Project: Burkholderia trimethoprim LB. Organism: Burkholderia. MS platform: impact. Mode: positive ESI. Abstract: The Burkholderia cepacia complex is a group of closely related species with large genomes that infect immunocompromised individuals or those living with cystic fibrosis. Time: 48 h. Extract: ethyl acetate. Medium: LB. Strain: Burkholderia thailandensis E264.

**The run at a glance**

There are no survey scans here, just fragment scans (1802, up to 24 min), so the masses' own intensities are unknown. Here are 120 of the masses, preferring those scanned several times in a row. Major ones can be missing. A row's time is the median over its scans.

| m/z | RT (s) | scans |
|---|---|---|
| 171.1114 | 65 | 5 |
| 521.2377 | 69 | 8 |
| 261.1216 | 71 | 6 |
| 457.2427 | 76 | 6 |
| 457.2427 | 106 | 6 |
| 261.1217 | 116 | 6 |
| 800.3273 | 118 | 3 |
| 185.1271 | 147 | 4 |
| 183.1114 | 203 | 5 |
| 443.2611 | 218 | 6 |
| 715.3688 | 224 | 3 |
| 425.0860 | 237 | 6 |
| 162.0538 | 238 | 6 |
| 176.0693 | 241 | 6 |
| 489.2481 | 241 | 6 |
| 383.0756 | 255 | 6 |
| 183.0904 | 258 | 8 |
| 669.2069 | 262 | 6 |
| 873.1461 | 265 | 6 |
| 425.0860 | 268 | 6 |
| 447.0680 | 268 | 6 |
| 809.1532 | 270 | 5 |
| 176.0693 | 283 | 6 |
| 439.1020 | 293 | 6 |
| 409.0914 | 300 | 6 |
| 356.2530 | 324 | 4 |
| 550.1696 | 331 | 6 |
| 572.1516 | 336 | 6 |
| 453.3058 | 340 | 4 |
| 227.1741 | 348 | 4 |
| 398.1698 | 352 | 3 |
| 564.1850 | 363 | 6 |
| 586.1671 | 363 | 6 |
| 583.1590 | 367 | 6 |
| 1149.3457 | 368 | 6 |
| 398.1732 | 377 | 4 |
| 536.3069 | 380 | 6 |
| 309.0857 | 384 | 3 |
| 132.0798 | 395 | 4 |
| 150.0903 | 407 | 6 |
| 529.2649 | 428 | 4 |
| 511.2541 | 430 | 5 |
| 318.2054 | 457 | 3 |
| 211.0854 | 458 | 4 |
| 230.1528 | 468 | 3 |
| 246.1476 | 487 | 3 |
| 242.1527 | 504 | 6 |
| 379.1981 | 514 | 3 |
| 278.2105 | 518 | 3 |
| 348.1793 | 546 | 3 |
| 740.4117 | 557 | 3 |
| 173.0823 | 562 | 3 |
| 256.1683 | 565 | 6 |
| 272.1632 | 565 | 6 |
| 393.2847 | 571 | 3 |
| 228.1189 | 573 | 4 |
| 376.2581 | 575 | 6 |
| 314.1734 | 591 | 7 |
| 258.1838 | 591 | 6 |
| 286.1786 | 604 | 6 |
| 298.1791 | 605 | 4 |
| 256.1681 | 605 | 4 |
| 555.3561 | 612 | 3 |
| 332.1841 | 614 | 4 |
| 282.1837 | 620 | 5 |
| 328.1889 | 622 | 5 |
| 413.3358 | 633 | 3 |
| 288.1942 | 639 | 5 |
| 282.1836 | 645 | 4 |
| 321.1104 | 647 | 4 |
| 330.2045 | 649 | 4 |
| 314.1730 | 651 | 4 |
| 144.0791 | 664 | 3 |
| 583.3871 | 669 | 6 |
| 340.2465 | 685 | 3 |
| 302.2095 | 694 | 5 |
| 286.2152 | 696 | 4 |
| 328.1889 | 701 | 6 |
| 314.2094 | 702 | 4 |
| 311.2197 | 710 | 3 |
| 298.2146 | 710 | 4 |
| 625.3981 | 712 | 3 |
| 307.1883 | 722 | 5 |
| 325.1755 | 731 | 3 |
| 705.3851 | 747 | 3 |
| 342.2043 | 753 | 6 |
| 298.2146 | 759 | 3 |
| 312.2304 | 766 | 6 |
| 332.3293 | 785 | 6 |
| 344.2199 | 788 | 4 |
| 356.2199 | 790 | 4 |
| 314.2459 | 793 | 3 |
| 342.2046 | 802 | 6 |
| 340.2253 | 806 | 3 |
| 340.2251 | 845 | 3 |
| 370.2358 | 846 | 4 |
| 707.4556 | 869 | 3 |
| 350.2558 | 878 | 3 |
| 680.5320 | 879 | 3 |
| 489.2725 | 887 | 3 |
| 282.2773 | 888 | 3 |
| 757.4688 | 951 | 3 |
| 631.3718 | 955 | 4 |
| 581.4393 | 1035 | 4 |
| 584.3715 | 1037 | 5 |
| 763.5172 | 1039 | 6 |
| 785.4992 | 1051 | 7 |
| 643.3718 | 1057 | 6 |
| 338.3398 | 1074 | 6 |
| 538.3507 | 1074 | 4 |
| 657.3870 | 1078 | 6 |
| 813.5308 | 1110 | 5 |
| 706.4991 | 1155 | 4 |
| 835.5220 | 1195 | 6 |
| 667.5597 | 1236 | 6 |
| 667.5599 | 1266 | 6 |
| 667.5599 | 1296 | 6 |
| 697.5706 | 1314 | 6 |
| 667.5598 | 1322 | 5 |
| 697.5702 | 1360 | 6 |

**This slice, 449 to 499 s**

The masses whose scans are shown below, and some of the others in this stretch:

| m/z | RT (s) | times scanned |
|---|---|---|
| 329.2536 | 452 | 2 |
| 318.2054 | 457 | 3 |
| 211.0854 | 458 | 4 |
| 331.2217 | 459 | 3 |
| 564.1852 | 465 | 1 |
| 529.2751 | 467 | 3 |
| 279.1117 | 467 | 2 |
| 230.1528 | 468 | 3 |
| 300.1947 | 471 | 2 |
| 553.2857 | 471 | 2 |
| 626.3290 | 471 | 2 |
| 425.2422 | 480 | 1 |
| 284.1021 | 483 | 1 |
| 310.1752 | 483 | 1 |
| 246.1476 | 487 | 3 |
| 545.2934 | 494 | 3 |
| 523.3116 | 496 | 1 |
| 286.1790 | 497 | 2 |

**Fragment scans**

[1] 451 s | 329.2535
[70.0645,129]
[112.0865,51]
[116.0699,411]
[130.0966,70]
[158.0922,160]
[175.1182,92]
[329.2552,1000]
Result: [M+H]+ of C16H32N4O3. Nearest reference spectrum C10:0 N-Acyl Arginine, CCCCCCCCCC(=O)NC(CCCN=C(N)N)C(=O)O; the fit is partial, so an isomer is as likely.
Peak assignments:
- 70.0645 C4H8N+
- 112.0865 C5H10N3+
- 116.0699 C5H10NO2+
- 130.0966 C5H12N3O+
- 158.0922 C6H12N3O2+
- 175.1182 C6H15N4O2+
- 329.2552 C16H33N4O3+ (precursor)

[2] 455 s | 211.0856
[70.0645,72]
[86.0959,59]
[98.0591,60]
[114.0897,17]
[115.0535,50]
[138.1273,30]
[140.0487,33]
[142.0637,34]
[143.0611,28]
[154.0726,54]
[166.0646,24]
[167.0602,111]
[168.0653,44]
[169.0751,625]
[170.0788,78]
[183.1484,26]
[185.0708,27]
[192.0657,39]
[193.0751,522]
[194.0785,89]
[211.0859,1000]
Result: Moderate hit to 1-acetyl beta carboline, CC(=O)c1nccc2c1[nH]c1ccccc12; C13H10N2O as [M+H]+. The formula is firmer than the structure. Belongs to Alkaloids and derivatives > Harmala alkaloids.
Peak assignments:
- 166.0646 C12H8N+ (loss of CH3NO)
- 167.0602 C11H7N2+ (loss of C2H4O)
- 169.0751 C11H9N2+ (loss of C2H2O)
- 185.0708 C11H9N2O+ (loss of C2H2)
- 193.0751 C13H9N2+ (loss of H2O)
- 211.0859 C13H11N2O+ (precursor)

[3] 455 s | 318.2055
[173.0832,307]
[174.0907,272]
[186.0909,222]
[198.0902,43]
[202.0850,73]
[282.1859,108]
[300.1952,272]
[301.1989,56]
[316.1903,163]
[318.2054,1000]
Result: The ion is C19H28NO3+. Class: Quinolines and derivatives.
Peak assignments:
- 173.0832 C11H11NO+•
- 174.0907 C11H12NO+
- 186.0909 C12H12NO+
- 202.0850 C12H12NO2+
- 300.1952 C19H26NO2+ (loss of H2O)
- 318.2054 C19H28NO3+ (precursor)

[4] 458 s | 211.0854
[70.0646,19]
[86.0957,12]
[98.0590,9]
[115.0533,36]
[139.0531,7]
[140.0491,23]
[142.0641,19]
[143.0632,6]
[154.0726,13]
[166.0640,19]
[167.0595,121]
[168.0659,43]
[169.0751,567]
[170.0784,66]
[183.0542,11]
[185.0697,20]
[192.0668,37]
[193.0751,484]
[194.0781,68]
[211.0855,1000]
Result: Putatively 1-acetyl beta carboline (C13H10N2O, [M+H]+): CC(=O)c1nccc2c1[nH]c1ccccc12. Belongs to Alkaloids and derivatives > Harmala alkaloids.
Peak assignments:
- 166.0640 C12H8N+ (loss of CH3NO)
- 167.0595 C11H7N2+ (loss of C2H4O)
- 169.0751 C11H9N2+ (loss of C2H2O)
- 185.0697 C11H9N2O+ (loss of C2H2)
- 193.0751 C13H9N2+ (loss of H2O)
- 211.0855 C13H11N2O+ (precursor)

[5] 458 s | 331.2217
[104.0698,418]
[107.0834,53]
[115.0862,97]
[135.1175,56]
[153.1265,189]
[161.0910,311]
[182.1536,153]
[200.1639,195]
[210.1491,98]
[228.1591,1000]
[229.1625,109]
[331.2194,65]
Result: Tentative composition C16H31N2O5+.
Ranked candidates for C16H30N2O5 [M+H]+:
- CCCCCCCC(O)CC(=O)NCC(=O)NC(CC)C(=O)O (in silico) 12%
- something else 88%
Peak assignments:
- 104.0698 C4H10NO2+
- 115.0862 C5H11N2O+
- 153.1265 C10H17O+
- 161.0910 C6H13N2O3+
- 182.1536 C11H20NO+
- 200.1639 C11H22NO2+
- 228.1591 C12H22NO3+
- 331.2194 C16H31N2O5+ (precursor)

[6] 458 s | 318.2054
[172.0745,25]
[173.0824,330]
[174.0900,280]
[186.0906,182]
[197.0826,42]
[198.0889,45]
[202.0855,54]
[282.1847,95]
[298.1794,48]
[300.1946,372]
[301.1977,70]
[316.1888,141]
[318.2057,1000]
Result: The ion is C19H28NO3+. Class: Quinolines and derivatives.
Peak assignments:
- 172.0745 C11H10NO+
- 173.0824 C11H11NO+•
- 174.0900 C11H12NO+
- 186.0906 C12H12NO+
- 202.0855 C12H12NO2+
- 282.1847 C19H24NO+ (loss of 2 H2O)
- 300.1946 C19H26NO2+ (loss of H2O)
- 318.2057 C19H28NO3+ (precursor)

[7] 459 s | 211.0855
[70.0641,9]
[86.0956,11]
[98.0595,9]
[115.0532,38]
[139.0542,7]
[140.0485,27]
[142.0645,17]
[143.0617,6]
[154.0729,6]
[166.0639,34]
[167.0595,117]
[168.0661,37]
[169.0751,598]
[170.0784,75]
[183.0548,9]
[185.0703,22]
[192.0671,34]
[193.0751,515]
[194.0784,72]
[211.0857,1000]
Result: C13H10N2O, seen as [M+H]+. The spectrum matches 1-acetyl beta carboline, [nH]1c2ccccc2c2ccnc(C(C)=O)c12 (MSI level 2). Class: Alkaloids and derivatives / Harmala alkaloids.
Peak assignments:
- 166.0639 C12H8N+ (loss of CH3NO)
- 167.0595 C11H7N2+ (loss of C2H4O)
- 169.0751 C11H9N2+ (loss of C2H2O)
- 185.0703 C11H9N2O+ (loss of C2H2)
- 193.0751 C13H9N2+ (loss of H2O)
- 211.0857 C13H11N2O+ (precursor)

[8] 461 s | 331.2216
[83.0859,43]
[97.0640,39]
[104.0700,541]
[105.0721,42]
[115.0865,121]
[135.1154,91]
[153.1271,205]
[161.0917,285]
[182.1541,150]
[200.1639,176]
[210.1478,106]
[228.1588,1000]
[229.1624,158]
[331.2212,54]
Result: Tentative composition C16H31N2O5+.
Ranked candidates for C16H30N2O5 [M+H]+:
- CCCCCCCC(O)CC(=O)NCC(=O)NC(CC)C(=O)O (in silico) 12%
- something else 88%
Peak assignments:
- 83.0859 C6H11+
- 104.0700 C4H10NO2+
- 115.0865 C5H11N2O+
- 135.1154 C10H15+
- 153.1271 C10H17O+
- 161.0917 C6H13N2O3+
- 200.1639 C11H22NO2+
- 210.1478 C12H20NO2+
- 228.1588 C12H22NO3+
- 331.2212 C16H31N2O5+ (precursor)

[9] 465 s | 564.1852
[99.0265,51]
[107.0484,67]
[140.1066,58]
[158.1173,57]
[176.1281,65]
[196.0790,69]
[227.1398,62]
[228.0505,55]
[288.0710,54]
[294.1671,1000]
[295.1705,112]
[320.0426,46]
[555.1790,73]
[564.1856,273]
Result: Fragments with one fitting formula: 158.1173 C8H16NO2+, 140.1066 C8H14NO+, 107.0484 C7H7O+.

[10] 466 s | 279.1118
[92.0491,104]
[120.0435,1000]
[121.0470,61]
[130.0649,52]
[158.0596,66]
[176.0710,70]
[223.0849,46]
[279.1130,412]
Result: Likely formula C17H14N2O2 ([M+H]+, ion C17H15N2O2+).
Peak assignments:
- 92.0491 C6H6N+
- 120.0435 C7H6NO+
- 130.0649 C9H8N+
- 158.0596 C10H8NO+
- 223.0849 C14H11N2O+ (loss of C3H4O)
- 279.1130 C17H15N2O2+ (precursor)

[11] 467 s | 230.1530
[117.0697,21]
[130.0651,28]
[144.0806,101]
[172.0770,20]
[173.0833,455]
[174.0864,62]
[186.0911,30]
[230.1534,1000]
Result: [M+H]+ of C15H19NO; best candidate, uncertain: 3-Methyl-2-pentyl-1H-quinolin-4-one, CCCCCc1[nH]c2ccccc2c(=O)c1C. Class: Quinolines and derivatives.
Ranked candidates for C15H19NO [M+H]+:
- 3-Methyl-2-pentyl-1H-quinolin-4-one, CCCCCc1[nH]c2ccccc2c(=O)c1C 61%
- 1-Methyl-2-pentyl-4(1H)-quinolinone, CCCCCc1cc(=O)c2ccccc2n1C 4%
- 2-methyl-3-pentyl-1H-quinolin-4-one, CCCCCc1c(C)[nH]c2ccccc2c1=O 4%
- something else 31%
Peak assignments:
- 117.0697 C9H9+
- 130.0651 C9H8N+
- 144.0806 C10H10N+ (loss of C5H10O)
- 173.0833 C11H11NO+•
- 186.0911 C12H12NO+ (loss of C3H8)
- 230.1534 C15H20NO+ (precursor)

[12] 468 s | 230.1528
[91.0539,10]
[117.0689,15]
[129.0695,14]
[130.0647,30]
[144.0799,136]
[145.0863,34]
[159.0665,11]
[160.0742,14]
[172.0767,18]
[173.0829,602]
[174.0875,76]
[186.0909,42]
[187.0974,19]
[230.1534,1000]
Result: [M+H]+ of C15H19NO; best candidate, uncertain: 3-Methyl-2-pentyl-1H-quinolin-4-one, CCCCCc1[nH]c2ccccc2c(=O)c1C. Class: Quinolines and derivatives.
Ranked candidates for C15H19NO [M+H]+:
- 3-Methyl-2-pentyl-1H-quinolin-4-one, CCCCCc1[nH]c2ccccc2c(=O)c1C 61%
- 1-Methyl-2-pentyl-4(1H)-quinolinone, CCCCCc1cc(=O)c2ccccc2n1C 4%
- 2-methyl-3-pentyl-1H-quinolin-4-one, CCCCCc1c(C)[nH]c2ccccc2c1=O 4%
- something else 31%
Peak assignments:
- 130.0647 C9H8N+
- 144.0799 C10H10N+ (loss of C5H10O)
- 173.0829 C11H11NO+•
- 186.0909 C12H12NO+ (loss of C3H8)
- 230.1534 C15H20NO+ (precursor)

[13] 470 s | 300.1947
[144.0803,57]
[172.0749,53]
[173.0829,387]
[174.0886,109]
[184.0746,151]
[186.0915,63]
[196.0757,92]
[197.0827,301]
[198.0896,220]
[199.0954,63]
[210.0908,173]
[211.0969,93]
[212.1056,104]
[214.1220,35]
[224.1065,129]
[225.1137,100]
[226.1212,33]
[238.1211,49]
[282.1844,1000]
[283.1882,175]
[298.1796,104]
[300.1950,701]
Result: Likely formula C19H25NO2 ([M+H]+, ion C19H26NO2+). Class: Quinolines and derivatives.
Peak assignments:
- 144.0803 C10H10N+
- 172.0749 C11H10NO+
- 173.0829 C11H11NO+•
- 184.0746 C12H10NO+
- 197.0827 C13H11NO+•
- 198.0896 C13H12NO+
- 212.1056 C14H14NO+ (loss of C5H12O)
- 225.1137 C15H15NO+•
- 238.1211 C16H16NO+
- 282.1844 C19H24NO+ (loss of H2O)
- 300.1950 C19H26NO2+ (precursor)

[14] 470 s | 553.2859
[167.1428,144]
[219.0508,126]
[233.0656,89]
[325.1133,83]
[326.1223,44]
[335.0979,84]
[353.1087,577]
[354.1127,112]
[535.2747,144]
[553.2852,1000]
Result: Precursor loses H2O to 535.2747. Fragments with one fitting formula: 167.1428 C11H19O+.

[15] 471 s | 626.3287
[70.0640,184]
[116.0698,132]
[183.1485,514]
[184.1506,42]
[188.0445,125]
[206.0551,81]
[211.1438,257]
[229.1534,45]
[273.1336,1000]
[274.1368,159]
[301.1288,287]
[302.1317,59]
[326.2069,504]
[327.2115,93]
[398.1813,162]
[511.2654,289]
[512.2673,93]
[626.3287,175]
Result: Likely formula C31H43N7O7 ([M+H]+, ion C31H44N7O7+).
Peak assignments:
- 70.0640 C4H8N+
- 116.0698 C5H10NO2+
- 183.1485 C10H19N2O+
- 188.0445 C9H6N3O2+
- 206.0551 C9H8N3O3+
- 211.1438 C11H19N2O2+
- 229.1534 C11H21N2O3+
- 273.1336 C14H17N4O2+
- 301.1288 C15H17N4O3+
- 626.3287 C31H44N7O7+ (precursor)

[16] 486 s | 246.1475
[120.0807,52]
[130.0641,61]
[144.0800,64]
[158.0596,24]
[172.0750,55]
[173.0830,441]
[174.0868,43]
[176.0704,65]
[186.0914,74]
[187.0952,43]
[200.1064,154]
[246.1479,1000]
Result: Likely formula C15H19NO2 ([M+H]+, ion C15H20NO2+). Class: Quinolines and derivatives.
Peak assignments:
- 120.0807 C8H10N+
- 130.0641 C9H8N+
- 144.0800 C10H10N+
- 158.0596 C10H8NO+ (loss of C5H12O)
- 172.0750 C11H10NO+ (loss of C4H10O)
- 173.0830 C11H11NO+•
- 176.0704 C10H10NO2+ (loss of C5H10)
- 200.1064 C13H14NO+ (loss of C2H6O)
- 246.1479 C15H20NO2+ (precursor)

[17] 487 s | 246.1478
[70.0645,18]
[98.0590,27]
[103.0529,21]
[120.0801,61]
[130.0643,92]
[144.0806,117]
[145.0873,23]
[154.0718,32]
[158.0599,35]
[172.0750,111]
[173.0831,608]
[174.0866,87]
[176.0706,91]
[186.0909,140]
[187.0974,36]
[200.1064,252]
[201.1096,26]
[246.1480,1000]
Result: Likely formula C15H19NO2 ([M+H]+, ion C15H20NO2+). Class: Quinolines and derivatives.
Peak assignments:
- 98.0590 C5H8NO+
- 120.0801 C8H10N+
- 130.0643 C9H8N+
- 144.0806 C10H10N+
- 158.0599 C10H8NO+ (loss of C5H12O)
- 172.0750 C11H10NO+ (loss of C4H10O)
- 173.0831 C11H11NO+•
- 176.0706 C10H10NO2+ (loss of C5H10)
- 186.0909 C12H12NO+ (loss of C3H8O)
- 200.1064 C13H14NO+ (loss of C2H6O)
- 246.1480 C15H20NO2+ (precursor)

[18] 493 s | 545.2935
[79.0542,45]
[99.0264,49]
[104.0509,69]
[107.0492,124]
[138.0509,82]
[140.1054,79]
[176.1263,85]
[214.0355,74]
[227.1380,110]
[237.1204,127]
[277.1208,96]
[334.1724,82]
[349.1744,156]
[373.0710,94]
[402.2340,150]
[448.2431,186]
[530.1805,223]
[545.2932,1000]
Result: Likely formula C26H42N4O7 ([M+Na]+, ion C26H42N4NaO7+).
Peak assignments:
- 79.0542 C6H7+
- 107.0492 C7H7O+
- 140.1054 C8H14NO+
- 176.1263 C8H18NO3+
- 227.1380 C11H19N2O3+
- 237.1204 C10H18N2NaO3+
- 277.1208 C19H17O2+
- 334.1724 C15H25N3NaO4+
- 402.2340 C20H33N3NaO4+
- 545.2932 C26H42N4NaO7+ (precursor)

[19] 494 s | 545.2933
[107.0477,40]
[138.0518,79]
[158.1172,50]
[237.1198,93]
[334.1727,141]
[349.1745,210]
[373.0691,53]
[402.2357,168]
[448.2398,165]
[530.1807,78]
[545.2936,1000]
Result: Likely formula C26H42N4O7 ([M+Na]+, ion C26H42N4NaO7+).
Peak assignments:
- 107.0477 C7H7O+
- 138.0518 C5H9NNaO2+
- 158.1172 C8H16NO2+
- 237.1198 C10H18N2NaO3+
- 334.1727 C15H25N3NaO4+
- 545.2936 C26H42N4NaO7+ (precursor)

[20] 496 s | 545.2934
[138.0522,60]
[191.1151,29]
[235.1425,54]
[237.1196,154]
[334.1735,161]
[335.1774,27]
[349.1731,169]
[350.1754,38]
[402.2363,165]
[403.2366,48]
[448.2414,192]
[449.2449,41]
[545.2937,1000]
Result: Likely formula C26H42N4O7 ([M+Na]+, ion C26H42N4NaO7+).
Peak assignments:
- 138.0522 C5H9NNaO2+
- 191.1151 C9H16N2NaO+
- 235.1425 C13H19N2O2+
- 237.1196 C10H18N2NaO3+
- 334.1735 C17H24N3O4+
- 349.1731 C18H25N2O5+
- 545.2937 C26H42N4NaO7+ (precursor)

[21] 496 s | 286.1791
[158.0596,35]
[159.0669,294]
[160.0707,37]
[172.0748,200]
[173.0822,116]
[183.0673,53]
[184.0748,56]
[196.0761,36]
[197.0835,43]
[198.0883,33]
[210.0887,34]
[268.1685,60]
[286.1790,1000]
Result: Likely formula C18H23NO2 ([M+H]+, ion C18H24NO2+). Class: Quinolines and derivatives.
Ranked candidates for C18H23NO2 [M+H]+:
- CCCCCCC(=O)CCc1cc(=O)c2ccccc2[nH]1 (in silico) 15%
- 3-methyl-2-octanoyl-1H-quinolin-4-one, CCCCCCCC(=O)c1[nH]c2ccccc2c(=O)c1C 6%
- CC(=O)CCCCCCCc1cc(=O)c2ccccc2[nH]1 3%
- something else 76%
Peak assignments:
- 158.0596 C10H8NO+
- 159.0669 C10H9NO+•
- 172.0748 C11H10NO+
- 173.0822 C11H11NO+•
- 183.0673 C12H9NO+•
- 184.0748 C12H10NO+
- 268.1685 C18H22NO+ (loss of H2O)
- 286.1790 C18H24NO2+ (precursor)

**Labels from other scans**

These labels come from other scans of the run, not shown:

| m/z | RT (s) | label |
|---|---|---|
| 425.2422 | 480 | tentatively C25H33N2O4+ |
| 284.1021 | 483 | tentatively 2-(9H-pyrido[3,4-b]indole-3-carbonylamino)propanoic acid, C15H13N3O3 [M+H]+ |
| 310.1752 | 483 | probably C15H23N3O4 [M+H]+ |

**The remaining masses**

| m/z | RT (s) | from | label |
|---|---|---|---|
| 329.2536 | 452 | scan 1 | tentatively C10:0 N-Acyl Arginine or an isomer, C16H32N4O3 [M+H]+ |
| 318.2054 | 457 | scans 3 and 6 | C19H28NO3+ |
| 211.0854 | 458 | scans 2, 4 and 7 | putatively 1-acetyl beta carboline, C13H10N2O [M+H]+ |
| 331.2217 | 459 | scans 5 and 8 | tentatively C16H31N2O5+ |
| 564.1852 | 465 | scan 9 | not assigned |
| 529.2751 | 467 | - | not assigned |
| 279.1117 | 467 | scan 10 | probably C17H14N2O2 [M+H]+ |
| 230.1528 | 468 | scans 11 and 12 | tentatively 3-Methyl-2-pentyl-1H-quinolin-4-one, C15H19NO [M+H]+ |
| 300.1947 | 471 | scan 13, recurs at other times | probably C19H25NO2 [M+H]+ (perhaps background, or a peak's tail) |
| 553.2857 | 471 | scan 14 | not assigned |
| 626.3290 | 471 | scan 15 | probably C31H43N7O7 [M+H]+ |
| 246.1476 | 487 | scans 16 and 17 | probably C15H19NO2 [M+H]+ |
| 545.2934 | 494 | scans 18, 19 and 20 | probably C26H42N4O7 [M+Na]+ |
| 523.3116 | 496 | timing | probably [M+H]+ of the molecule that gives 545.2934 (C26H42N4O7) |
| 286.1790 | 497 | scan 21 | probably C18H23NO2 [M+H]+ |

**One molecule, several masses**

- At 494 s, 2 masses probably come from one molecule, C26H42N4O7: 545.2934 [M+Na]+ and 523.3116 [M+H]+.